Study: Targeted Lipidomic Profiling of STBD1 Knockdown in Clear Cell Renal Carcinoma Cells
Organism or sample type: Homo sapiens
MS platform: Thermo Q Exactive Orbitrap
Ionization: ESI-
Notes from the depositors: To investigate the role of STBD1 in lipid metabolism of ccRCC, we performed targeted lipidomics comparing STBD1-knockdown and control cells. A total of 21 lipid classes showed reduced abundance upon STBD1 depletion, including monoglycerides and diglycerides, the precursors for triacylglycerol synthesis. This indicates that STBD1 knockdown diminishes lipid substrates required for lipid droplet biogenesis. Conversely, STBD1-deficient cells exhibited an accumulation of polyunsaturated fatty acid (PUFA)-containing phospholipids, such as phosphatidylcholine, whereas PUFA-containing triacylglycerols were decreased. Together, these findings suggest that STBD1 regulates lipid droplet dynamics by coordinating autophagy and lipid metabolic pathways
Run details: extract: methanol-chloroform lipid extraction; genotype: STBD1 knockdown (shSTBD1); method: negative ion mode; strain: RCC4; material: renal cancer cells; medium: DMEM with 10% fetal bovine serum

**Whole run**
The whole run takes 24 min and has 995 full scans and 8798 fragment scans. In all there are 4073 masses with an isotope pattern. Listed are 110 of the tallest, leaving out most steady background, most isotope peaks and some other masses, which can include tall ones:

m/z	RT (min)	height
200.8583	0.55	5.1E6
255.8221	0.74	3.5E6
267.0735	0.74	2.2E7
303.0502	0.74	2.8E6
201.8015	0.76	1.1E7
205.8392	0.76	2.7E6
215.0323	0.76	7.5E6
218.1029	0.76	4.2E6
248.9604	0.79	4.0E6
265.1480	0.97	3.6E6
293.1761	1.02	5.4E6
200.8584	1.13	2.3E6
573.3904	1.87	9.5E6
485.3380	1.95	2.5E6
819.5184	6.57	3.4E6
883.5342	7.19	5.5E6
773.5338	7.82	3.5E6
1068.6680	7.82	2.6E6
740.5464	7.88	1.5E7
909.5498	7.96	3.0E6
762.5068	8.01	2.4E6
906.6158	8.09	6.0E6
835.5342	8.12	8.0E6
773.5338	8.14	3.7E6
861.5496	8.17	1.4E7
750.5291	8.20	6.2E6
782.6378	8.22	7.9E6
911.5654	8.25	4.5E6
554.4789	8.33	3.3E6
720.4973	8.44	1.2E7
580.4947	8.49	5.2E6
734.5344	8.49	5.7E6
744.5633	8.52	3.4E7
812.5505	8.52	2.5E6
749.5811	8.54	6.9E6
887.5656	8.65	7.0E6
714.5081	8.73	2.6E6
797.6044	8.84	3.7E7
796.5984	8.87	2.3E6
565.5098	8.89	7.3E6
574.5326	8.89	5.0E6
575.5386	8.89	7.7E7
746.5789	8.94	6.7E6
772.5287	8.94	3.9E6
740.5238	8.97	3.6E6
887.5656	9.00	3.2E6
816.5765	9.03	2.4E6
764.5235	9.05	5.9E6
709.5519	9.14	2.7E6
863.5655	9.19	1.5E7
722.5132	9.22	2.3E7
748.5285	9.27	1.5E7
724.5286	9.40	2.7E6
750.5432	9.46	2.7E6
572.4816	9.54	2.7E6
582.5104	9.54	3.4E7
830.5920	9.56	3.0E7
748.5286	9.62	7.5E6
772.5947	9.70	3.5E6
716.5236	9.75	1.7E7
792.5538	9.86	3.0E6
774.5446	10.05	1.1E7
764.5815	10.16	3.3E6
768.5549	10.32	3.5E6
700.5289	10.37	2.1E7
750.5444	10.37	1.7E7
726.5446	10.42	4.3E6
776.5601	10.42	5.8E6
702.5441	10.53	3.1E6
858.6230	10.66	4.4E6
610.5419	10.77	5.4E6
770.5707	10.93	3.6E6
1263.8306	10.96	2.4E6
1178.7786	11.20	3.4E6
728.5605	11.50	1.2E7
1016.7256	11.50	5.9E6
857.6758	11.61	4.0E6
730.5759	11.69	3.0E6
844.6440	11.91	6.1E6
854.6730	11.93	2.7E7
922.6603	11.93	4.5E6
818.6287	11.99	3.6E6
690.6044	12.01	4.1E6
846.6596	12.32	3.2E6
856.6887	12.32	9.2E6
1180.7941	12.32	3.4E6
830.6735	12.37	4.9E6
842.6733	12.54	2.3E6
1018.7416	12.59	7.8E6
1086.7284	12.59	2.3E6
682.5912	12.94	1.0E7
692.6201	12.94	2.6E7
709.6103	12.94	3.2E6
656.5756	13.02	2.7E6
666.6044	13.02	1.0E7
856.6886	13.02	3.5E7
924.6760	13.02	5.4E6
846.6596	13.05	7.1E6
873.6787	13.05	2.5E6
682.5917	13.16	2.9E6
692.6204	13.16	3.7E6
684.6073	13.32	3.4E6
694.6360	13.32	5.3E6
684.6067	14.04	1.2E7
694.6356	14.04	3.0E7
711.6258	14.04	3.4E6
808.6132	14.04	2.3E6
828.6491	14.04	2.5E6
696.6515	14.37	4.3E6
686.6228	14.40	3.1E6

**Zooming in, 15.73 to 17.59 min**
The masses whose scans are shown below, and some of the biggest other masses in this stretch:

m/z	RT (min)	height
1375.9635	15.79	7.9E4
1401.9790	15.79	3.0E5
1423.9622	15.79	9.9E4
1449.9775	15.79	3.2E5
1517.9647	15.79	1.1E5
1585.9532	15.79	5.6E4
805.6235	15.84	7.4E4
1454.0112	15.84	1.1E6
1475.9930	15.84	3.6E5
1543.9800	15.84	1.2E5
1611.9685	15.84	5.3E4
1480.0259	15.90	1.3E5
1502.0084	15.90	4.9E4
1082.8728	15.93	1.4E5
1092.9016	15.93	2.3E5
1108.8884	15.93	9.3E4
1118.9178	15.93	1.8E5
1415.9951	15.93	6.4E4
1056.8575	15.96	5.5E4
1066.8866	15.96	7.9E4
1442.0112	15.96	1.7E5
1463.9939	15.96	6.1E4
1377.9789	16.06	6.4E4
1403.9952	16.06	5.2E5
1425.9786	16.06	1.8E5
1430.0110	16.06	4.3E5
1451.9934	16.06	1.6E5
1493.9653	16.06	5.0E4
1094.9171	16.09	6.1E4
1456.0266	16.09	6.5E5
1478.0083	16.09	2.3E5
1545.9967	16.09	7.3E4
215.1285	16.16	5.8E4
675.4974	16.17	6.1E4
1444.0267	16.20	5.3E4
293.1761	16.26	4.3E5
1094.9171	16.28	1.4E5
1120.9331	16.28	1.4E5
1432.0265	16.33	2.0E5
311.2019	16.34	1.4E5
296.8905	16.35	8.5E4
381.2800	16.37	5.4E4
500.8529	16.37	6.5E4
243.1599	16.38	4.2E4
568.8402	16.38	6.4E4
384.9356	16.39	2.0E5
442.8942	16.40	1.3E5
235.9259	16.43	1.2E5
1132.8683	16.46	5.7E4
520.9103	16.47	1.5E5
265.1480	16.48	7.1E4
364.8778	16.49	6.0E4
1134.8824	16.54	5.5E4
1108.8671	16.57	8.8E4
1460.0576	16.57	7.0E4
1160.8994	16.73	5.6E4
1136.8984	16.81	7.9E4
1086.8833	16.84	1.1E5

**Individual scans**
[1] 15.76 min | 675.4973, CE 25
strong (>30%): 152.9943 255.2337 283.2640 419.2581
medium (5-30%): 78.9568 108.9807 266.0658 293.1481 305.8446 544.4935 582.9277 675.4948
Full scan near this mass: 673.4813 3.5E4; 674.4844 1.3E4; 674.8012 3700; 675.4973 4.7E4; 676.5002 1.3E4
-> [M-H]- of PA 16:0_18:0, C37H73O8P (rule-based lipid annotation). The spectrum gives chain length, not branching or attachment site.
Peaks:
675.4948 C37H72O8P- precursor
283.2640 C18H35O2-
255.2337 C16H31O2-

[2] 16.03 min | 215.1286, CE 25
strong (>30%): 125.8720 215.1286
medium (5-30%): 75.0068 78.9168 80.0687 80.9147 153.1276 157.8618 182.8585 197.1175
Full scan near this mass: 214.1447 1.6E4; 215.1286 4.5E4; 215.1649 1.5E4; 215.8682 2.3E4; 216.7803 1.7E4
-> C11H19O4-; most likely C11H20O4 as [M-H]-. No structure assigned.

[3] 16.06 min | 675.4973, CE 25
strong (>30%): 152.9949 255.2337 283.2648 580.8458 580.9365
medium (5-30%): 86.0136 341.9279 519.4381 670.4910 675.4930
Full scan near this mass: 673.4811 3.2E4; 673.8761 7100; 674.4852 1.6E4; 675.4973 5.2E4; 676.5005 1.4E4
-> Lipid: PA 16:0_18:0 (C37H73O8P, [M-H]-).
Peaks:
675.4930 C37H72O8P- precursor
283.2648 C18H35O2-
255.2337 C16H31O2-
152.9949 C3H6O5P-

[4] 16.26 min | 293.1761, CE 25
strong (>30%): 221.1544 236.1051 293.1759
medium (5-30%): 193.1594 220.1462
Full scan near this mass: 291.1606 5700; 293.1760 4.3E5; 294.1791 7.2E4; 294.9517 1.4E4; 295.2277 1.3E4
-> The ion is C17H25O4-. Confidence 1.00.
Peaks:
293.1759 C17H25O4- precursor
236.1051 C13H16O4-•
221.1544 C14H21O2- loss of C3H4O2
220.1462 C14H20O2-•
193.1594 C13H21O-

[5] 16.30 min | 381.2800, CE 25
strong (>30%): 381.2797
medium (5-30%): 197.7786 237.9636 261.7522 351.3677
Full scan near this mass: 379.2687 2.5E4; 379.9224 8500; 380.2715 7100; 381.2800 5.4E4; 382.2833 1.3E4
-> Tentative composition C26H37O2-.

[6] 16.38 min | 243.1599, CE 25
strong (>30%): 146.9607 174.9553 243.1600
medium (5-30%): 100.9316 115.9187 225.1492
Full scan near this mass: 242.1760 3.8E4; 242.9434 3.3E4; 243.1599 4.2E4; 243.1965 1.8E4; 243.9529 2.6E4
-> Tentative composition C13H23O4-. Much of the strong signal is not assigned to this ion. The spectrum may be mixed.

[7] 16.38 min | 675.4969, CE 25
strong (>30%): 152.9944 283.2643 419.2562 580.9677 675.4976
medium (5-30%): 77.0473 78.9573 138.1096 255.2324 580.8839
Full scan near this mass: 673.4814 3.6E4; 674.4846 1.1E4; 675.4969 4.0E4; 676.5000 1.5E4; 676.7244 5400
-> Lipid: PA 16:0_18:0 (C37H73O8P, [M-H]-).
Peaks:
675.4976 C37H72O8P- precursor
419.2562 C21H40O6P-
283.2643 C18H35O2-
255.2324 C16H31O2-

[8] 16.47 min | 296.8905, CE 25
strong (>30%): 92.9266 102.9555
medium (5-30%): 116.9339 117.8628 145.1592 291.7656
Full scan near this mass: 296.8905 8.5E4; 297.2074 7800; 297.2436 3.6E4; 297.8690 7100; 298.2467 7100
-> Reads as salt cluster ion (C3H3O6Cl2Na4-). Confidence 0.94.

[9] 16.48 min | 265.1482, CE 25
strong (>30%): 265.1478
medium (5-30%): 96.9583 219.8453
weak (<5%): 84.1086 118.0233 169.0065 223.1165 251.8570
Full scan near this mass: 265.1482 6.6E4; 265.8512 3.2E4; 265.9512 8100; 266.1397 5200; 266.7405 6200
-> Reads as inorganic or metal-containing ion. A better scan would help confirm this. Confidence 0.78.

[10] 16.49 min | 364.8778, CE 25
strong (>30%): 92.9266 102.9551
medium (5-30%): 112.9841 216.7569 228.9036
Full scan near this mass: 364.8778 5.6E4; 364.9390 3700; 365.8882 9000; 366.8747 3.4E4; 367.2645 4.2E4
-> Reads as inorganic or metal-containing ion. Confidence 0.80.

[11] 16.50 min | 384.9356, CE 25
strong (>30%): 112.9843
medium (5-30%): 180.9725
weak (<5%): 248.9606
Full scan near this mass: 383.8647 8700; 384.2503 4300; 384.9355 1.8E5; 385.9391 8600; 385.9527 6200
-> Reads as salt cluster ion (C6O6F9Na2-). Confidence 0.96.

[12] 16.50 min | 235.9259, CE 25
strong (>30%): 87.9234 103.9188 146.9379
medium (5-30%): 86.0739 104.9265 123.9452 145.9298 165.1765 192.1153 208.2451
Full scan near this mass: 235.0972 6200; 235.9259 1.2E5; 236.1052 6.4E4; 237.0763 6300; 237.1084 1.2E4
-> Reads as inorganic or metal-containing ion. Confidence 0.80.

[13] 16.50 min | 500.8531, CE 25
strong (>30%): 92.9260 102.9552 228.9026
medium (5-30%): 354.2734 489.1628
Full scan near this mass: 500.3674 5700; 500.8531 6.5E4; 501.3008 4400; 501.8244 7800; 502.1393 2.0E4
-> Reads as inorganic or metal-containing ion. Confidence 0.65.

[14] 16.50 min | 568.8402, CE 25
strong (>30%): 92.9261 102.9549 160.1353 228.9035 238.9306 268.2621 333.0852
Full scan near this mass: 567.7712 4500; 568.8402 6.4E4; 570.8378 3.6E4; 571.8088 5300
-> Reads as inorganic or metal-containing ion. Confidence 0.65.

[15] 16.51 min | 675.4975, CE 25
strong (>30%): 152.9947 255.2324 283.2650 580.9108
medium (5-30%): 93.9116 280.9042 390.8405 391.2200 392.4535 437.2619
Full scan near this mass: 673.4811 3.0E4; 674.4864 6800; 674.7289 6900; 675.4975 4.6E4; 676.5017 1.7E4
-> Fragments are those of a phosphatidic acid. Mass fits PA 16:0_18:0, C37H73O8P, as [M-H]-. The spectrum gives chain length, not branching or attachment site.
Peaks:
283.2650 C18H35O2-
255.2324 C16H31O2-
152.9947 C3H6O5P-

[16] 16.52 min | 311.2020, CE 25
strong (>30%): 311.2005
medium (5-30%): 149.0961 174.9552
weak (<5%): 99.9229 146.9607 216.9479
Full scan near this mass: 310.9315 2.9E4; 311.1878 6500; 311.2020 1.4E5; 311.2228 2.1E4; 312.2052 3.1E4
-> Tentative composition C21H27O2-.

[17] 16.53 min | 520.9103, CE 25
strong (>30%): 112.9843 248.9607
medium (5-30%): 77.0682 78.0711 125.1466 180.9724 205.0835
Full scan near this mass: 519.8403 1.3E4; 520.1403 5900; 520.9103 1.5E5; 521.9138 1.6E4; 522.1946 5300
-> Reads as inorganic or metal-containing ion. Confidence 0.80.

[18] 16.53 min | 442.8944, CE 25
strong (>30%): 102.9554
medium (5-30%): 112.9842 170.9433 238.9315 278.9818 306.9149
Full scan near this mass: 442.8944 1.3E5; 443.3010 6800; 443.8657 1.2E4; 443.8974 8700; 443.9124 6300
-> Reads as inorganic or metal-containing ion. Confidence 0.80.

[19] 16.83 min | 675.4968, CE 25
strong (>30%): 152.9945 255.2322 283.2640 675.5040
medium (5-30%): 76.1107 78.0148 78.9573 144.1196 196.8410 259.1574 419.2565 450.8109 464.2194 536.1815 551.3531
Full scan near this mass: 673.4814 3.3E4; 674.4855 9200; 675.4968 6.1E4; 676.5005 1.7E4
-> PA 16:0_18:0, C37H73O8P, [M-H]-; phosphatidic acid by its class-specific fragments. Branching and the place of the chain on the backbone are not determined.
Peaks:
675.5040 C37H72O8P- precursor
419.2565 C21H40O6P-
283.2640 C18H35O2-
255.2322 C16H31O2-

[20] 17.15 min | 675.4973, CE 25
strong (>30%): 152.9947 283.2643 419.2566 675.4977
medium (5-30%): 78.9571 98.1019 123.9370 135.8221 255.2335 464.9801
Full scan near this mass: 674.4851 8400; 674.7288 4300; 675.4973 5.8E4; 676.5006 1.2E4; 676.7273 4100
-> Level 3: PA 16:0_18:0 | C37H73O8P | [M-H]-.
Peaks:
675.4977 C37H72O8P- precursor
419.2566 C21H40O6P-
283.2643 C18H35O2-
255.2335 C16H31O2-

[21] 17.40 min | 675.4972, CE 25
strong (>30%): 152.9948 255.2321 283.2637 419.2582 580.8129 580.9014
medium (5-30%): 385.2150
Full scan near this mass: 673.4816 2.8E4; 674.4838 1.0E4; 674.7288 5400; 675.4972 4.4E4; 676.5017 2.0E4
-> Level 3: PA 16:0_18:0 | C37H73O8P | [M-H]-.
Peaks:
283.2637 C18H35O2-
255.2321 C16H31O2-
152.9948 C3H6O5P-

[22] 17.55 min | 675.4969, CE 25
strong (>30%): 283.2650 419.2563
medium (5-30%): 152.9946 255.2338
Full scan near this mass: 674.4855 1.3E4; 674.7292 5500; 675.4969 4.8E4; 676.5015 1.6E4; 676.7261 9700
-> The ion is C37H72O8P-. Confidence 1.00. Likely class: Glycerophospholipids.
Peaks:
419.2563 C21H40O6P-
283.2650 C18H35O2-
255.2338 C16H31O2-

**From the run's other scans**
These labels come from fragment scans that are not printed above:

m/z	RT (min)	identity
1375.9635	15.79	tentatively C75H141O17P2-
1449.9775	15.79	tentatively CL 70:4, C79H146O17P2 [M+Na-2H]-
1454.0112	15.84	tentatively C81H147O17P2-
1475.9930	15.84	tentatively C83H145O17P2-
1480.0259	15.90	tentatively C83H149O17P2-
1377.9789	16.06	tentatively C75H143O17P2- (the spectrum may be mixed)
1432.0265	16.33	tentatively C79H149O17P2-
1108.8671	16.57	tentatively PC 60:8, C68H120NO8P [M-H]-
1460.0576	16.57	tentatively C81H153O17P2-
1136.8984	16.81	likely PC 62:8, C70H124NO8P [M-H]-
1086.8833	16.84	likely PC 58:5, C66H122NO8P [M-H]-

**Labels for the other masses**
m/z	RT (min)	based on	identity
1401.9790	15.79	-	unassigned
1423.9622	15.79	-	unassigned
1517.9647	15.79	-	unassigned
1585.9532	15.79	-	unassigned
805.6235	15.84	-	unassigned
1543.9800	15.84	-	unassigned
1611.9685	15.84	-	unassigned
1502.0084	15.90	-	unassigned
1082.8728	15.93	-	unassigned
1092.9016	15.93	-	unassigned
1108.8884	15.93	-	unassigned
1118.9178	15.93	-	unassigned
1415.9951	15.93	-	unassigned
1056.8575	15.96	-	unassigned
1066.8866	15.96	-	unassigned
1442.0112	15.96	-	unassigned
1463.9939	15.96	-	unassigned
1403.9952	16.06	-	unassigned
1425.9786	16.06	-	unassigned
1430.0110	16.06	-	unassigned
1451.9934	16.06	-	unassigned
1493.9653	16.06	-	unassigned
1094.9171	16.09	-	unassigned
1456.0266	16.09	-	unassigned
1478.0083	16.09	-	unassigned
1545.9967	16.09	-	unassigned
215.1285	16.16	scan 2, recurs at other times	probably C11H20O4 [M-H]- (perhaps background, or a peak's tail)
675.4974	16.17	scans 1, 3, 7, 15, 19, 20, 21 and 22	PA 16:0_18:0, C37H73O8P [M-H]-
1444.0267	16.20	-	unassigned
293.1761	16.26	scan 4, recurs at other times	C17H25O4- (perhaps background, or a peak's tail)
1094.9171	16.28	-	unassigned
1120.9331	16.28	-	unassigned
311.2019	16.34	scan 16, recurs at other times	tentatively C21H27O2- (perhaps background, or a peak's tail)
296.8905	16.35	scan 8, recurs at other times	probably a salt cluster ion (perhaps background, or a peak's tail)
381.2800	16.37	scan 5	tentatively C26H37O2-
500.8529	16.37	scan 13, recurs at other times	probably an inorganic or metal-containing ion (perhaps background, or a peak's tail)
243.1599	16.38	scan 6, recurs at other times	tentatively C13H23O4- (the spectrum may be mixed) (perhaps background, or a peak's tail)
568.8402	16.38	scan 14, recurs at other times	probably an inorganic or metal-containing ion (perhaps background, or a peak's tail)
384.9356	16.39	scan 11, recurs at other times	probably a salt cluster ion (perhaps background, or a peak's tail)
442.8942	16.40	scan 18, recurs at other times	probably an inorganic or metal-containing ion (perhaps background, or a peak's tail)
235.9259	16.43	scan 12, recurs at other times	probably an inorganic or metal-containing ion (perhaps background, or a peak's tail)
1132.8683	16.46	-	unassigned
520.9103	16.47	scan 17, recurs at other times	probably an inorganic or metal-containing ion (perhaps background, or a peak's tail)
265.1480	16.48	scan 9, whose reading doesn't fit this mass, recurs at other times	unassigned (perhaps background, or a peak's tail)
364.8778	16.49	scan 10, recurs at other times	probably an inorganic or metal-containing ion (perhaps background, or a peak's tail)
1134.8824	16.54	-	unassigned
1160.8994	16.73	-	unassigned